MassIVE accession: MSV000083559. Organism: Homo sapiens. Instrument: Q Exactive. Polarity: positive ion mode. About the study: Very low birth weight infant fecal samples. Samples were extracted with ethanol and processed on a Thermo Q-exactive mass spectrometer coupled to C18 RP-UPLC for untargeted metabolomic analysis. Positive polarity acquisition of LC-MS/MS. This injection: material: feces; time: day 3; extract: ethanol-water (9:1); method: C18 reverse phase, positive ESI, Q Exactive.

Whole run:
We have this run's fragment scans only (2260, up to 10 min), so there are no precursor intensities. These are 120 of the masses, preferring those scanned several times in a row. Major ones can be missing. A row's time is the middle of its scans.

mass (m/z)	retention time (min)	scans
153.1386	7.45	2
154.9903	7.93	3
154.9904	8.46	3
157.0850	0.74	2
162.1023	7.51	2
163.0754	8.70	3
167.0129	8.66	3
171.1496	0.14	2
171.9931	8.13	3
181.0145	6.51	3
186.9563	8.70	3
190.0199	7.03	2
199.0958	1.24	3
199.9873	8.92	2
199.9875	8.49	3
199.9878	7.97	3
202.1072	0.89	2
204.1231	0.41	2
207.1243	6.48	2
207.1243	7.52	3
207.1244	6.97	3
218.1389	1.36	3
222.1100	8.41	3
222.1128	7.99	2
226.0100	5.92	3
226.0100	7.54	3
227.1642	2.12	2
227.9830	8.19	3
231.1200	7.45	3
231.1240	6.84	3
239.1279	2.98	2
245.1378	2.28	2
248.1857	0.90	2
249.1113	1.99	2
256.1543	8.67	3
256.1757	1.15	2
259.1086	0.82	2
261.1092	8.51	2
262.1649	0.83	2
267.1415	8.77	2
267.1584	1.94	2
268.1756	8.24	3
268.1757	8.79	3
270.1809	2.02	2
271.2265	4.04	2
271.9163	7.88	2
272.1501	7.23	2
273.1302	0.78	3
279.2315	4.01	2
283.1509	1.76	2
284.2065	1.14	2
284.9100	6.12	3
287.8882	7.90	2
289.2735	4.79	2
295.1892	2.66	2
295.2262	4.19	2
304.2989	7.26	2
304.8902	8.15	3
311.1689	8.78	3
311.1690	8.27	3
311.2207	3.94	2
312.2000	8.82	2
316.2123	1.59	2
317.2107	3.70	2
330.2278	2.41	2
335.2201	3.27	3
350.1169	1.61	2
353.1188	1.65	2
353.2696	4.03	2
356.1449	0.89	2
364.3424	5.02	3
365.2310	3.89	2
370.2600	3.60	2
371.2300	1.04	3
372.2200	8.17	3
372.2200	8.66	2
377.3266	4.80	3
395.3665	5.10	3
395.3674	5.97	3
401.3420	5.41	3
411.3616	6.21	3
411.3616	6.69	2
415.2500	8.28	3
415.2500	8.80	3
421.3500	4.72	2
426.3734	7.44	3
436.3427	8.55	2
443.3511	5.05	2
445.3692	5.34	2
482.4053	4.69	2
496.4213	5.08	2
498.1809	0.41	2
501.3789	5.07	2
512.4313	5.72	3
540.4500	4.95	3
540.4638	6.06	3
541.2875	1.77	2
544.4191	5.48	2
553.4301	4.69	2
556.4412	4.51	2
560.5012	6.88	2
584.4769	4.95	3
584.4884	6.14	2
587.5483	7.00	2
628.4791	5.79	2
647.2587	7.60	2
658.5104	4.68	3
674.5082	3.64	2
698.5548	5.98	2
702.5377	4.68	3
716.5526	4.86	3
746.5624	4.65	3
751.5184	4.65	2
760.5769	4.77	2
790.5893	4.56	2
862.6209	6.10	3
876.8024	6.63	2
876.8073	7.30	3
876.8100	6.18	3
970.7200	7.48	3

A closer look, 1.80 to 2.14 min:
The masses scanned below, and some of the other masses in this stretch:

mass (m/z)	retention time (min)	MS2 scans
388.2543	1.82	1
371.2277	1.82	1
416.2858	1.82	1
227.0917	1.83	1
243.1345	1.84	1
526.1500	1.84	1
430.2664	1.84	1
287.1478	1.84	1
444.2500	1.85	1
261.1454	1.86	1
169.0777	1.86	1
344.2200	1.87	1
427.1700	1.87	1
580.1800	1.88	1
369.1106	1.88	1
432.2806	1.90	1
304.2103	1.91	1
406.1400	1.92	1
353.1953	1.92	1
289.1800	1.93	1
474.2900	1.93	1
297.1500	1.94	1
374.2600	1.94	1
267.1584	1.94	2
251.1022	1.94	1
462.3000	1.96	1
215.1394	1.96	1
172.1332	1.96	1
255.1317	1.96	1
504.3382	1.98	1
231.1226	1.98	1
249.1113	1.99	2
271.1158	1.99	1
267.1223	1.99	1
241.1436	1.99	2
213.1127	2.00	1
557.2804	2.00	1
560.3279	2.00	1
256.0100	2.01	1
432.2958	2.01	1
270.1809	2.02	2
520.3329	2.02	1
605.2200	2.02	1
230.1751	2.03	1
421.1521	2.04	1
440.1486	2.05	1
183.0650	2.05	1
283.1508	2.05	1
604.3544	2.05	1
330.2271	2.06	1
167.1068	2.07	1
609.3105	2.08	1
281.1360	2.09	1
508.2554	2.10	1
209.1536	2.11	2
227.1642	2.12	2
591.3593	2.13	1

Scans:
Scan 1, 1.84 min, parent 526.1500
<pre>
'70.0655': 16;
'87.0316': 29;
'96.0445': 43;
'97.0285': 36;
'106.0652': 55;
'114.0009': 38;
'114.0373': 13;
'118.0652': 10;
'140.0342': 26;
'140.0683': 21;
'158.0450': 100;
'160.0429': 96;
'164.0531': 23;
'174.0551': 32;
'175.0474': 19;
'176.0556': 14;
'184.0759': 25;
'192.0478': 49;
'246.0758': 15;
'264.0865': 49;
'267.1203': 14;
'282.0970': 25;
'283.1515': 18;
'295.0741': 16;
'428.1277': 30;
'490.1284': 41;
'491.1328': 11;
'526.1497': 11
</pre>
Losses from the precursor: 2 H2O to 490.1284. Low-mass fragments fit 140.0342 C6H6NO3+, 118.0652 C8H8N+, 106.0652 C7H8N+, 70.0655 C4H8N+. Often a marker: 70.0655 (proline immonium); isomers are possible.

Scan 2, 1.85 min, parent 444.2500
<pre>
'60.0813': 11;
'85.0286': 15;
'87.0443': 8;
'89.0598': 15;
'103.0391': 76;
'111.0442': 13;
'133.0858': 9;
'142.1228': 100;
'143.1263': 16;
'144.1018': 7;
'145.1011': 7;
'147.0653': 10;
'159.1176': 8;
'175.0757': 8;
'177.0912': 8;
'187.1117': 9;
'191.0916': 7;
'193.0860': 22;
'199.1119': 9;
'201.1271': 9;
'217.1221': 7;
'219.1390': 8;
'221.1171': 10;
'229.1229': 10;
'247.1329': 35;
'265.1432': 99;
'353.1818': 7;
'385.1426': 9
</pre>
Low-mass fragments fit 159.1176 C12H15+, 145.1011 C11H13+, 103.0391 C4H7O3+, 89.0598 C4H9O2+, 87.0443 C4H7O2+, 85.0286 C4H5O2+, 60.0813 C3H10N+. Ranked ion formulas (unconfirmed): C22H39NO6P+, score 0.22; C24H34N3O5+, score 0.17.

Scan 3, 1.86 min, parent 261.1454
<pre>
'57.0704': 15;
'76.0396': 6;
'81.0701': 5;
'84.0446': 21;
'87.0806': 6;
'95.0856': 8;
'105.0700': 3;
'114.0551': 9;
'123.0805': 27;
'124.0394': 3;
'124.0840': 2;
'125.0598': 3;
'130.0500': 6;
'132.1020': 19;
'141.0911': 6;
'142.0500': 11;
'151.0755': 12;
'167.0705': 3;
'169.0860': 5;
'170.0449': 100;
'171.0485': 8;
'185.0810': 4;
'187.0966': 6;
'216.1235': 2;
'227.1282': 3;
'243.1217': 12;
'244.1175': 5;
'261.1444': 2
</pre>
Best ion formula, uncertain: C11H21N2O5+. A better scan would help confirm this. Some main peaks are unassigned, so the spectrum may be mixed.

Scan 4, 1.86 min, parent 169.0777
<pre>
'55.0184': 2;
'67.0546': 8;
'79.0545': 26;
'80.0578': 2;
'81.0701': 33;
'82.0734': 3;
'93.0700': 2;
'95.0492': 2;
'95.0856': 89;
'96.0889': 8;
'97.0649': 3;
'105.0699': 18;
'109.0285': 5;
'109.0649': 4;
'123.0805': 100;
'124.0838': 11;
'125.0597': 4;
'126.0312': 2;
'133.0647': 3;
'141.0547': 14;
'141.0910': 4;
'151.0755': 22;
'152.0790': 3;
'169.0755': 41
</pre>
Low-mass fragments fit 105.0699 C8H9+, 95.0856 C7H11+, 81.0701 C6H9+, 79.0545 C6H7+, 67.0546 C5H7+.

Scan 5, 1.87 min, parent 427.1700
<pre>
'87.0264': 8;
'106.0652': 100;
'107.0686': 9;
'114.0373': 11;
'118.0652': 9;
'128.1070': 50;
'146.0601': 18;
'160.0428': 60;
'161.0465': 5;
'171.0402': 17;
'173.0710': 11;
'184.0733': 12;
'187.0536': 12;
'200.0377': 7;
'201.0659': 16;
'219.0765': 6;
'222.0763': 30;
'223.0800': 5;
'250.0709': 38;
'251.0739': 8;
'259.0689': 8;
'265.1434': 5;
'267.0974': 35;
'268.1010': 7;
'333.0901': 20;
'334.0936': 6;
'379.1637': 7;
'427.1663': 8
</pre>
Low-mass fragments fit 118.0652 C8H8N+, 106.0652 C7H8N+.

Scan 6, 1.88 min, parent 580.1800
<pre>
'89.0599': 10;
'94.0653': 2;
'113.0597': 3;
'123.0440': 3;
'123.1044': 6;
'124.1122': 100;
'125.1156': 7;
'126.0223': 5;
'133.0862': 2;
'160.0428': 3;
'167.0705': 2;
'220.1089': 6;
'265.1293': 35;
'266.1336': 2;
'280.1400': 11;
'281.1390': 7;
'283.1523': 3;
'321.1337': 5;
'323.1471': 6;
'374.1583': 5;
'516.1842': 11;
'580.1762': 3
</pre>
Low-mass fragments fit 124.1122 C8H14N+, 89.0599 C4H9O2+.

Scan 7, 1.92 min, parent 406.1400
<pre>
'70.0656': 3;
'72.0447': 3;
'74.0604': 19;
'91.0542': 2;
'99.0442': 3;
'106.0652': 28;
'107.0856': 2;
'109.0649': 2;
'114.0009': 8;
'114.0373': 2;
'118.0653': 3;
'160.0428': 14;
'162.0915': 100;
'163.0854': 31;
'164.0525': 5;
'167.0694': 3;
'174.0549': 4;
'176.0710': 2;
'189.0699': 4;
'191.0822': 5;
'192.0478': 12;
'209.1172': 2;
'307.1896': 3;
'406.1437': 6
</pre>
Likely formula C19H23N3O5S ([M+H]+, ion C19H24N3O5S+). Class: Peptidomimetics.
Fragment ions:
- 74.0604 C3H8NO+
- 106.0652 C7H8N+
- 114.0009 C4H4NOS+
- 160.0428 C6H10NO2S+
- 162.0915 C10H12NO+
- 164.0525 C9H10NS+
- 174.0549 C10H8NO2+
- 191.0822 C10H11N2O2+
- 192.0478 C10H10NOS+
- 406.1437 precursor
Possible structures for C19H23N3O5S [M+H]+ (probability):
- CCC(=O)NC(C(=O)NC1C(=O)N2C1SC(C)(C)C2C(=O)O)c1ccccc1, p=0.42
- something else, p=0.58

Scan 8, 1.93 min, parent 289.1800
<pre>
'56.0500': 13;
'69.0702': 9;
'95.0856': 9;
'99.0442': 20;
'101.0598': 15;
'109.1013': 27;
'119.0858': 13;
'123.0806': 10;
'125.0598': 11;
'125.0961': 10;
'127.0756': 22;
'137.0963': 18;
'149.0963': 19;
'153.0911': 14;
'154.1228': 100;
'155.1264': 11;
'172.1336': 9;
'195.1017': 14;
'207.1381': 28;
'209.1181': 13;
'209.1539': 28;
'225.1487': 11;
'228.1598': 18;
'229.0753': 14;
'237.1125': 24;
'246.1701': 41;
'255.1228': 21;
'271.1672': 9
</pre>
Low-mass fragments fit 119.0858 C9H11+, 109.1013 C8H13+, 95.0856 C7H11+, 69.0702 C5H9+, 56.0500 C3H6N+.

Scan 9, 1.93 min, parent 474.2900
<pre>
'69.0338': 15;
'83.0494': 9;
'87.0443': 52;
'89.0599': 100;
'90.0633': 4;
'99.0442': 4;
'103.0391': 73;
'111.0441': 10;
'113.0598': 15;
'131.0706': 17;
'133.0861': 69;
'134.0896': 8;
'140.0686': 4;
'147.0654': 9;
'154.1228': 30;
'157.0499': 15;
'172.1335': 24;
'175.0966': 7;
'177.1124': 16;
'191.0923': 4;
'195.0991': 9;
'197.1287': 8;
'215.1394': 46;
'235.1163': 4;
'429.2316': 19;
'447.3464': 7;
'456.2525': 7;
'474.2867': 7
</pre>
Ion formula C20H44NO11+; adduct and structure open.
Fragment ions:
- 69.0338 C4H5O+
- 83.0494 C5H7O+
- 87.0443 C4H7O2+
- 89.0599 C4H9O2+
- 99.0442 C5H7O2+
- 103.0391 C4H7O3+
- 111.0441 C6H7O2+
- 113.0598 C6H9O2+
- 131.0706 C6H11O3+
- 133.0861 C6H13O3+
- 147.0654 C6H11O4+
- 154.1228 C9H16NO+
- 157.0499 C7H9O4+
- 172.1335 C9H18NO2+
- 175.0966 C8H15O4+
- 177.1124 C8H17O4+
- 191.0923 C8H15O5+
- 235.1163 C10H19O6+
- 429.2316 C18H37O11+ (C2H7N lost)
- 474.2867 precursor

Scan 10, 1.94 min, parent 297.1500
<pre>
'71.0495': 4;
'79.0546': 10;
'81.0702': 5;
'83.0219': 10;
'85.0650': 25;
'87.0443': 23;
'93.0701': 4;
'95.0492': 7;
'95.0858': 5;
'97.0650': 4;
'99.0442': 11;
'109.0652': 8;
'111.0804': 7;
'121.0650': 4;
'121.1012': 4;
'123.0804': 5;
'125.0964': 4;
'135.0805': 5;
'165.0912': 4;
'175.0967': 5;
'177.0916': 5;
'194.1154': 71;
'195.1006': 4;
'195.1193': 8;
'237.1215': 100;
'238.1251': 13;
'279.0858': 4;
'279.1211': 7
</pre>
Best ion formula, uncertain: C19H21O3+. A better scan would help confirm this.

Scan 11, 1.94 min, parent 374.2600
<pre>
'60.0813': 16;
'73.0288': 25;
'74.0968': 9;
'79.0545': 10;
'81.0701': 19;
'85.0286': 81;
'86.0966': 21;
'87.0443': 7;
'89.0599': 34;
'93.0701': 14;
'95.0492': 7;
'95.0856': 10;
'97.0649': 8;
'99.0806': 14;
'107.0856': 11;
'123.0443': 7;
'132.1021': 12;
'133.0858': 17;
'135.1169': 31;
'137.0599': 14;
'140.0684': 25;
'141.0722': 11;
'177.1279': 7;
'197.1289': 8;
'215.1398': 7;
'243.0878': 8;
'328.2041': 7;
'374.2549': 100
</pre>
Low-mass fragments fit 135.1169 C10H15+, 107.0856 C8H11+, 95.0856 C7H11+, 93.0701 C7H9+, 89.0599 C4H9O2+, 87.0443 C4H7O2+, 86.0966 C5H12N+, 85.0286 C4H5O2+, 81.0701 C6H9+, 79.0545 C6H7+, 74.0968 C4H12N+, 73.0288 C3H5O2+, 60.0813 C3H10N+. Often a marker: 89.0599 (polyethylene glycol unit), 86.0966 (leucine or isoleucine immonium), 85.0286 (the acylcarnitine marker); isomers are possible.

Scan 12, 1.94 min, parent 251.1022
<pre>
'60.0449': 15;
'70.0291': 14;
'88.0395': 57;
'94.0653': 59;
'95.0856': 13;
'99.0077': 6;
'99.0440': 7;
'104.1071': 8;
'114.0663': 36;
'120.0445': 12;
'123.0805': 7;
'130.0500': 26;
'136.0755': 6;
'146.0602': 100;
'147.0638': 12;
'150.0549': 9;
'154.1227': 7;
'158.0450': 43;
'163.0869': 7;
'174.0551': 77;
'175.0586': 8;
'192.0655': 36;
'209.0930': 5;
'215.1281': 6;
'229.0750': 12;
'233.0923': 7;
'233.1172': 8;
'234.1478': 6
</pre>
[M+H]+ of C12H14N2O4; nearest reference C(C)(=O)NC(CC(=O)c1ccccc1N)C(=O)O, or a close isomer.
Fragment ions:
- 60.0449 C2H6NO+
- 70.0291 C3H4NO+
- 88.0395 C3H6NO2+
- 94.0653 C6H8N+
- 95.0856 C7H11+
- 99.0077 C4H3O3+
- 120.0445 C7H6NO+
- 130.0500 C5H8NO3+
- 136.0755 C8H10NO+
- 146.0602 C9H8NO+
- 150.0549 C8H8NO2+
- 158.0450 C6H8NO4+ (C6H7N lost)
- 163.0869 C9H11N2O+ (C3H4O3 lost)
- 174.0551 C10H8NO2+ (C2H7NO2 lost)
- 192.0655 C10H10NO3+ (C2H5NO lost)
- 209.0930 C10H13N2O3+ (C2H2O lost)
- 233.0923 C12H13N2O3+ (H2O lost)

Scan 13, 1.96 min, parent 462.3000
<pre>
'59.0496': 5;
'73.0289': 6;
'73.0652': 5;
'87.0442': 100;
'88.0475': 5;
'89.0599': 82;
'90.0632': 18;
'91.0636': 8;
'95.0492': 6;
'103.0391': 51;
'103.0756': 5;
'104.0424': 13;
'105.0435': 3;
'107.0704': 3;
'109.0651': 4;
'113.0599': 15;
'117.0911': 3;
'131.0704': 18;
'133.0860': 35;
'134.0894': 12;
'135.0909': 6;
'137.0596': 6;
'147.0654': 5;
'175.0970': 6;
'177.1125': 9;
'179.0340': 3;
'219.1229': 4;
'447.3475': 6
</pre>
Low-mass fragments fit 103.0391 C4H7O3+, 89.0599 C4H9O2+, 87.0442 C4H7O2+, 73.0652 C4H9O+, 73.0289 C3H5O2+, 59.0496 C3H7O+. Often a marker: 89.0599 (polyethylene glycol unit); isomers are possible.

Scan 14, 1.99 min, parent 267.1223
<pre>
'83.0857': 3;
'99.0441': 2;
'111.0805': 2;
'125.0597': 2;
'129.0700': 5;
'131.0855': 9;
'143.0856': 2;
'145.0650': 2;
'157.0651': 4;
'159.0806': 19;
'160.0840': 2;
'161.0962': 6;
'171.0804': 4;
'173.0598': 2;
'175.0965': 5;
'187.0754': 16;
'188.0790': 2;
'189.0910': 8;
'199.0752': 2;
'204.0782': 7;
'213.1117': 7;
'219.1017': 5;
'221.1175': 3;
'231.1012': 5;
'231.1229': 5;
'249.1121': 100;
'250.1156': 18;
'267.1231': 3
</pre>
Ion formula C14H19O5+; adduct and structure open.
Fragment ions:
- 129.0700 C10H9+
- 131.0855 C10H11+
- 159.0806 C11H11O+
- 161.0962 C11H13O+
- 175.0965 C8H15O4+ (C6H4O lost)
- 187.0754 C12H11O2+
- 189.0910 C12H13O2+ (C2H6O3 lost)
- 213.1117 C11H17O4+ (C3H2O lost)
- 219.1017 C13H15O3+ (CH4O2 lost)
- 231.1012 C14H15O3+ (2 H2O lost)
- 249.1121 C14H17O4+ (H2O lost)
- 267.1231 precursor

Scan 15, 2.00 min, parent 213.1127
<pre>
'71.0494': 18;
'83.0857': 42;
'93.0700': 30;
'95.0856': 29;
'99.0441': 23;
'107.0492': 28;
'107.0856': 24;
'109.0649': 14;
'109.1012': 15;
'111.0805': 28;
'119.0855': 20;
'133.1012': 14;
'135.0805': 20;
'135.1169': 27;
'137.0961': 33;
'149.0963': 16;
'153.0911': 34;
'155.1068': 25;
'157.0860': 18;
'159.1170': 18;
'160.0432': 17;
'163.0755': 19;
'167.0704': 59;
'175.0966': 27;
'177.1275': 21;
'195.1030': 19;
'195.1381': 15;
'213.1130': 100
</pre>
Likely formula C11H16O4 ([M+H]+, ion C11H17O4+).
Fragment ions:
- 71.0494 C4H7O+
- 83.0857 C6H11+
- 93.0700 C7H9+
- 95.0856 C7H11+
- 99.0441 C5H7O2+
- 107.0492 C7H7O+
- 107.0856 C8H11+
- 109.0649 C7H9O+
- 109.1012 C8H13+
- 111.0805 C7H11O+
- 119.0855 C9H11+ (C2H6O4 lost)
- 133.1012 C10H13+ (CH4O4 lost)
- 135.0805 C9H11O+ (C2H6O3 lost)
- 135.1169 C10H15+ (CH2O4 lost)
- 137.0961 C9H13O+ (C2H4O3 lost)
- 149.0963 C10H13O+ (CH2O2 + H2O lost)
- 153.0911 C9H13O2+ (C2H4O2 lost)
- 155.1068 C9H15O2+ (C2H2O2 lost)
- 157.0860 C8H13O3+ (C3H4O lost)
- 163.0755 C10H11O2+
- 167.0704 C9H11O3+ (C2H6O lost)
- 175.0966 C8H15O4+ (C3H2 lost)
- 195.1030 C11H15O3+ (H2O lost)
- 213.1130 precursor
Possible structures for C11H16O4 [M+H]+ (probability):
- 4-(3-hydroxypropyl)-2,6-dimethoxyphenol, COc1cc(CCCO)cc(OC)c1O, p=0.26
- something else, p=0.74

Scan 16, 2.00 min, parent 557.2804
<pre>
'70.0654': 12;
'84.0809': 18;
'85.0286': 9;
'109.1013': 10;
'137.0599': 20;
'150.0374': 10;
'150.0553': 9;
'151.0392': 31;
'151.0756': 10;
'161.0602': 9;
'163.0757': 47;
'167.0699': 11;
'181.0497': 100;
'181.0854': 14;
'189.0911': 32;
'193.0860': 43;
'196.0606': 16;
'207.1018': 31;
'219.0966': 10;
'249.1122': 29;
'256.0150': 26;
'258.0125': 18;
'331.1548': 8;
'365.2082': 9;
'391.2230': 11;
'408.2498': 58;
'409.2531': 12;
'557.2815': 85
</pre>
Low-mass fragments fit 109.1013 C8H13+, 85.0286 C4H5O2+, 84.0809 C5H10N+, 70.0654 C4H8N+. Often a marker: 84.0809 (lysine or pipecolate immonium); isomers are possible.

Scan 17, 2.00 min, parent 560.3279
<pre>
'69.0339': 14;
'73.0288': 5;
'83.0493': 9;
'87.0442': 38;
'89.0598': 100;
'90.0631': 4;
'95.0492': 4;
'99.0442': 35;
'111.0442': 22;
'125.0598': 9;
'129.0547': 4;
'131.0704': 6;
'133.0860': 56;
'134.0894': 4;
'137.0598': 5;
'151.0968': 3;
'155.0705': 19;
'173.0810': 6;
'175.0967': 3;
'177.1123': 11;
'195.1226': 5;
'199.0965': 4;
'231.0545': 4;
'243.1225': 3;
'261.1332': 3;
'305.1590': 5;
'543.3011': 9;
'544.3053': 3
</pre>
Likely formula C24H46O13 ([M+NH4]+, ion C24H50NO13+).
Fragment ions:
- 69.0339 C4H5O+
- 73.0288 C3H5O2+
- 83.0493 C5H7O+
- 87.0442 C4H7O2+
- 89.0598 C4H9O2+
- 95.0492 C6H7O+
- 99.0442 C5H7O2+
- 111.0442 C6H7O2+
- 125.0598 C7H9O2+
- 131.0704 C6H11O3+
- 133.0860 C6H13O3+
- 137.0598 C8H9O2+
- 155.0705 C8H11O3+
- 173.0810 C8H13O4+
- 177.1123 C8H17O4+
- 195.1226 C8H19O5+
- 199.0965 C10H15O4+
- 305.1590 C14H25O7+
- 543.3011 C24H47O13+ (NH3 lost)

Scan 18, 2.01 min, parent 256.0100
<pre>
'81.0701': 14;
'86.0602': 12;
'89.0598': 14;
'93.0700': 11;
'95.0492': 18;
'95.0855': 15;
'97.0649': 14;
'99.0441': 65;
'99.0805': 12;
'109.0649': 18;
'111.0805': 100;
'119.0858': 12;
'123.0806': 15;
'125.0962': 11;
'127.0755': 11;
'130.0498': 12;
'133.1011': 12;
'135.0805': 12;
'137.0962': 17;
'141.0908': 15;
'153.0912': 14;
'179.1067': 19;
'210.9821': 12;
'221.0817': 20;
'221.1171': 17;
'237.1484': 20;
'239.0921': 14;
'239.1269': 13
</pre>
No confident match or formula.

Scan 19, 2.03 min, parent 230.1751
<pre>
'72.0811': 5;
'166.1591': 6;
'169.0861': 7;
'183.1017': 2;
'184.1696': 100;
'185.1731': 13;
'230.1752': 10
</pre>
Likely formula C12H23NO3 ([M+H]+, ion C12H24NO3+). Class: Carboxylic acids and derivatives.
Fragment ions:
- 72.0811 C4H10N+
- 166.1591 C11H20N+ (CH2O2 + H2O lost)
- 184.1696 C11H22NO+ (CH2O2 lost)
- 230.1752 precursor

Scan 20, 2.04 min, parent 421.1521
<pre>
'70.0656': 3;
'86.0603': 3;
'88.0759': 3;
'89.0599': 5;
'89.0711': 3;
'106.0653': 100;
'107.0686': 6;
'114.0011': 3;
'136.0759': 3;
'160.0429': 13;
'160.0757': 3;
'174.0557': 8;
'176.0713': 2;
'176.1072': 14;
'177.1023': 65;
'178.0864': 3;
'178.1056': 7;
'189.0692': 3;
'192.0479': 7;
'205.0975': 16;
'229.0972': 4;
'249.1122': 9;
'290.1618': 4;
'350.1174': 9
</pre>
Tentatively CC(N)C(=O)NC(C(=O)NC1C(=O)N2C1SC(C)(C)C2C(=O)O)c1ccccc1 or a related isomer (C19H24N4O5S, [M+H]+). Class: Peptidomimetics.
Fragment ions:
- 106.0653 C7H8N+
- 160.0429 C6H10NO2S+
- 174.0557 C10H8NO2+
- 176.1072 C11H14NO+
- 177.1023 C10H13N2O+
- 192.0479 C10H10NOS+
- 205.0975 C11H13N2O2+
- 350.1174 C16H20N3O4S+ (C3H5NO lost)

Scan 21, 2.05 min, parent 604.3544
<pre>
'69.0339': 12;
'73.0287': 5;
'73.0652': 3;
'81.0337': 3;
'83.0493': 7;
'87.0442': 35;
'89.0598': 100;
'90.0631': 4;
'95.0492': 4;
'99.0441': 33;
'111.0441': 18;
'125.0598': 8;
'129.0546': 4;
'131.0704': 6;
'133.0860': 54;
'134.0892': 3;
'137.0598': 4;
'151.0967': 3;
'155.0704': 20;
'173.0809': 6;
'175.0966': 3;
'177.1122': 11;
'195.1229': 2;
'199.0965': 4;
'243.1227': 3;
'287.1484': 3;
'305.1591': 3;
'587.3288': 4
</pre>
Likely formula C26H50O14 ([M+NH4]+, ion C26H54NO14+).
Fragment ions:
- 69.0339 C4H5O+
- 73.0287 C3H5O2+
- 83.0493 C5H7O+
- 87.0442 C4H7O2+
- 89.0598 C4H9O2+
- 99.0441 C5H7O2+
- 111.0441 C6H7O2+
- 125.0598 C7H9O2+
- 129.0546 C6H9O3+
- 131.0704 C6H11O3+
- 133.0860 C6H13O3+
- 137.0598 C8H9O2+
- 155.0704 C8H11O3+
- 173.0809 C8H13O4+
- 177.1122 C8H17O4+
- 587.3288 C26H51O14+ (NH3 lost)

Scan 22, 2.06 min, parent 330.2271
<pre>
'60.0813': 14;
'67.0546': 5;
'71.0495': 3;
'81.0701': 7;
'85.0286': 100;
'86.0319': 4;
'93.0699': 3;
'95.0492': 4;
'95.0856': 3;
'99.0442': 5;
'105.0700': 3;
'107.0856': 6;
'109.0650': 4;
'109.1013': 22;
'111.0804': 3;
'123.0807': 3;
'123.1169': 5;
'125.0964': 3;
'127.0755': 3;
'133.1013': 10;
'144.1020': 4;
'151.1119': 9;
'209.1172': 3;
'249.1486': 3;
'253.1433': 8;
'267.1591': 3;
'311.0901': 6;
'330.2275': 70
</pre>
Lipid: CAR 10:1;O (C17H31NO5, [M+H]+). The places of the oxygens and of any double bond are not determined.
Fragment ions:
- 60.0813 C3H10N+
- 67.0546 C5H7+
- 81.0701 C6H9+
- 85.0286 C4H5O2+
- 95.0492 C6H7O+
- 99.0442 C5H7O2+
- 107.0856 C8H11+
- 109.1013 C8H13+
- 123.1169 C9H15+
- 133.1013 C10H13+
- 151.1119 C10H15O+
- 253.1433 C14H21O4+
- 330.2275 precursor

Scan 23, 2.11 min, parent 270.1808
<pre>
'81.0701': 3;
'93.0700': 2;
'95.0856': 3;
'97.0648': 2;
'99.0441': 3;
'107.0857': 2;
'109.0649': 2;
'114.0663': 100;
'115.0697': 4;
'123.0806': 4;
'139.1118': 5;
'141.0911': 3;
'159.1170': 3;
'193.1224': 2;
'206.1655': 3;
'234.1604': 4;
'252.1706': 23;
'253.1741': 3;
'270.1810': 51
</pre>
Likely formula C13H23N3O3 ([M+H]+, ion C13H24N3O3+).
Fragment ions:
- 114.0663 C4H8N3O+
- 139.1118 C9H15O+
- 252.1706 C13H22N3O2+ (H2O lost)
- 270.1810 precursor

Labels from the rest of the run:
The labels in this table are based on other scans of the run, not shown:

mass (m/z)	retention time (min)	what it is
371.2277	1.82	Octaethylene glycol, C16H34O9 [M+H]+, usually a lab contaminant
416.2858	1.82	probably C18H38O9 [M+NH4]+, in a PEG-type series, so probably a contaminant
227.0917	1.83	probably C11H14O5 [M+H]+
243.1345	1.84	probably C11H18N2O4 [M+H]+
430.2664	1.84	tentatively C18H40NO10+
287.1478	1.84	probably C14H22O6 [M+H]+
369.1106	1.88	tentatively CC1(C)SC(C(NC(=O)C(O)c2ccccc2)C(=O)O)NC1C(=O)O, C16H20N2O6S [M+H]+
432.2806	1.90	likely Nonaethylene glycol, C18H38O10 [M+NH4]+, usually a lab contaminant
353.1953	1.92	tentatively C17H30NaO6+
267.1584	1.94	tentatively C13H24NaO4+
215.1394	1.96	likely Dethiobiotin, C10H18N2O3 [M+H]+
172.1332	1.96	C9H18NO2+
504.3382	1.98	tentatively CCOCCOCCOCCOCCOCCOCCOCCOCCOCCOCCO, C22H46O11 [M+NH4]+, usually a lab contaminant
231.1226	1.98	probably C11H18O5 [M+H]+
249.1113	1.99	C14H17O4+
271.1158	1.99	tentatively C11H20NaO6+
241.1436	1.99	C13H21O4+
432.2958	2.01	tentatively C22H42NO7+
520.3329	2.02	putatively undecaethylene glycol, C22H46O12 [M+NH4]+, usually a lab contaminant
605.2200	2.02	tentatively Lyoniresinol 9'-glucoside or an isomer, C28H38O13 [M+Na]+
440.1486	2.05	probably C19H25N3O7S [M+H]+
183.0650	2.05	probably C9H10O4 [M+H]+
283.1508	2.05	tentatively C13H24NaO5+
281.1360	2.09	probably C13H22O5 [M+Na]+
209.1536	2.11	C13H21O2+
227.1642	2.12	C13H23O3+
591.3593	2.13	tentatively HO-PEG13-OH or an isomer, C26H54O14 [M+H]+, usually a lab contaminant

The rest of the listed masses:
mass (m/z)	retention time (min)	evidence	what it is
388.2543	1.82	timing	probably [M+NH4]+ of the molecule that gives 371.2277 (Octaethylene glycol), usually a lab contaminant
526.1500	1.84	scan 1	no label
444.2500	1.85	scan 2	no label
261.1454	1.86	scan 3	tentatively C11H21N2O5+ (the spectrum may be mixed)
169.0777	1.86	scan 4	no label
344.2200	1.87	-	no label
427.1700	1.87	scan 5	no label
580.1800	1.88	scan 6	no label
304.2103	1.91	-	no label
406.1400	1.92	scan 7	probably C19H23N3O5S [M+H]+
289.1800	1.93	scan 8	no label
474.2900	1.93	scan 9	C20H44NO11+
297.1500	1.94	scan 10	tentatively C19H21O3+
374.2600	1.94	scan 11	no label
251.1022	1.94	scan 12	tentatively CC(=O)NC(CC(=O)c1ccccc1N)C(=O)O or an isomer, C12H14N2O4 [M+H]+
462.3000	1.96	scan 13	no label
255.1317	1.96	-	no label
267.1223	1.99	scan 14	C14H19O5+
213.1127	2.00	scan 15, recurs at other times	probably C11H16O4 [M+H]+ (perhaps background, or a peak's tail)
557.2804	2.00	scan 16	no label
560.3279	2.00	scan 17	probably C24H46O13 [M+NH4]+, in a PEG-type series, so probably a contaminant
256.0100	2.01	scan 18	no label
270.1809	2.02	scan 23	probably C13H23N3O3 [M+H]+
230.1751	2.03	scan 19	probably C12H23NO3 [M+H]+
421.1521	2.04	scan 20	tentatively CC(N)C(=O)NC(C(=O)NC1C(=O)N2C1SC(C)(C)C2C(=O)O)c1ccccc1 or an isomer, C19H24N4O5S [M+H]+
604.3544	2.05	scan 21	probably C26H50O14 [M+NH4]+, in a PEG-type series, so probably a contaminant
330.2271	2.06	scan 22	CAR 10:1;O, C17H31NO5 [M+H]+
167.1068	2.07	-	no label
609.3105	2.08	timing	probably [M+Na]+ of the molecule that gives 604.3544 (C26H50O14), in a PEG-type series, so probably a contaminant
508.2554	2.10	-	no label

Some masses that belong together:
- At 1.82 min, 2 masses probably come from one molecule, Octaethylene glycol (C16H34O9), usually a lab contaminant: 371.2277 [M+H]+ and 388.2543 [M+NH4]+.
- At 2.05 min, 2 masses probably come from one molecule, C26H50O14, in a PEG-type series, so probably a contaminant: 604.3544 [M+NH4]+ and 609.3105 [M+Na]+.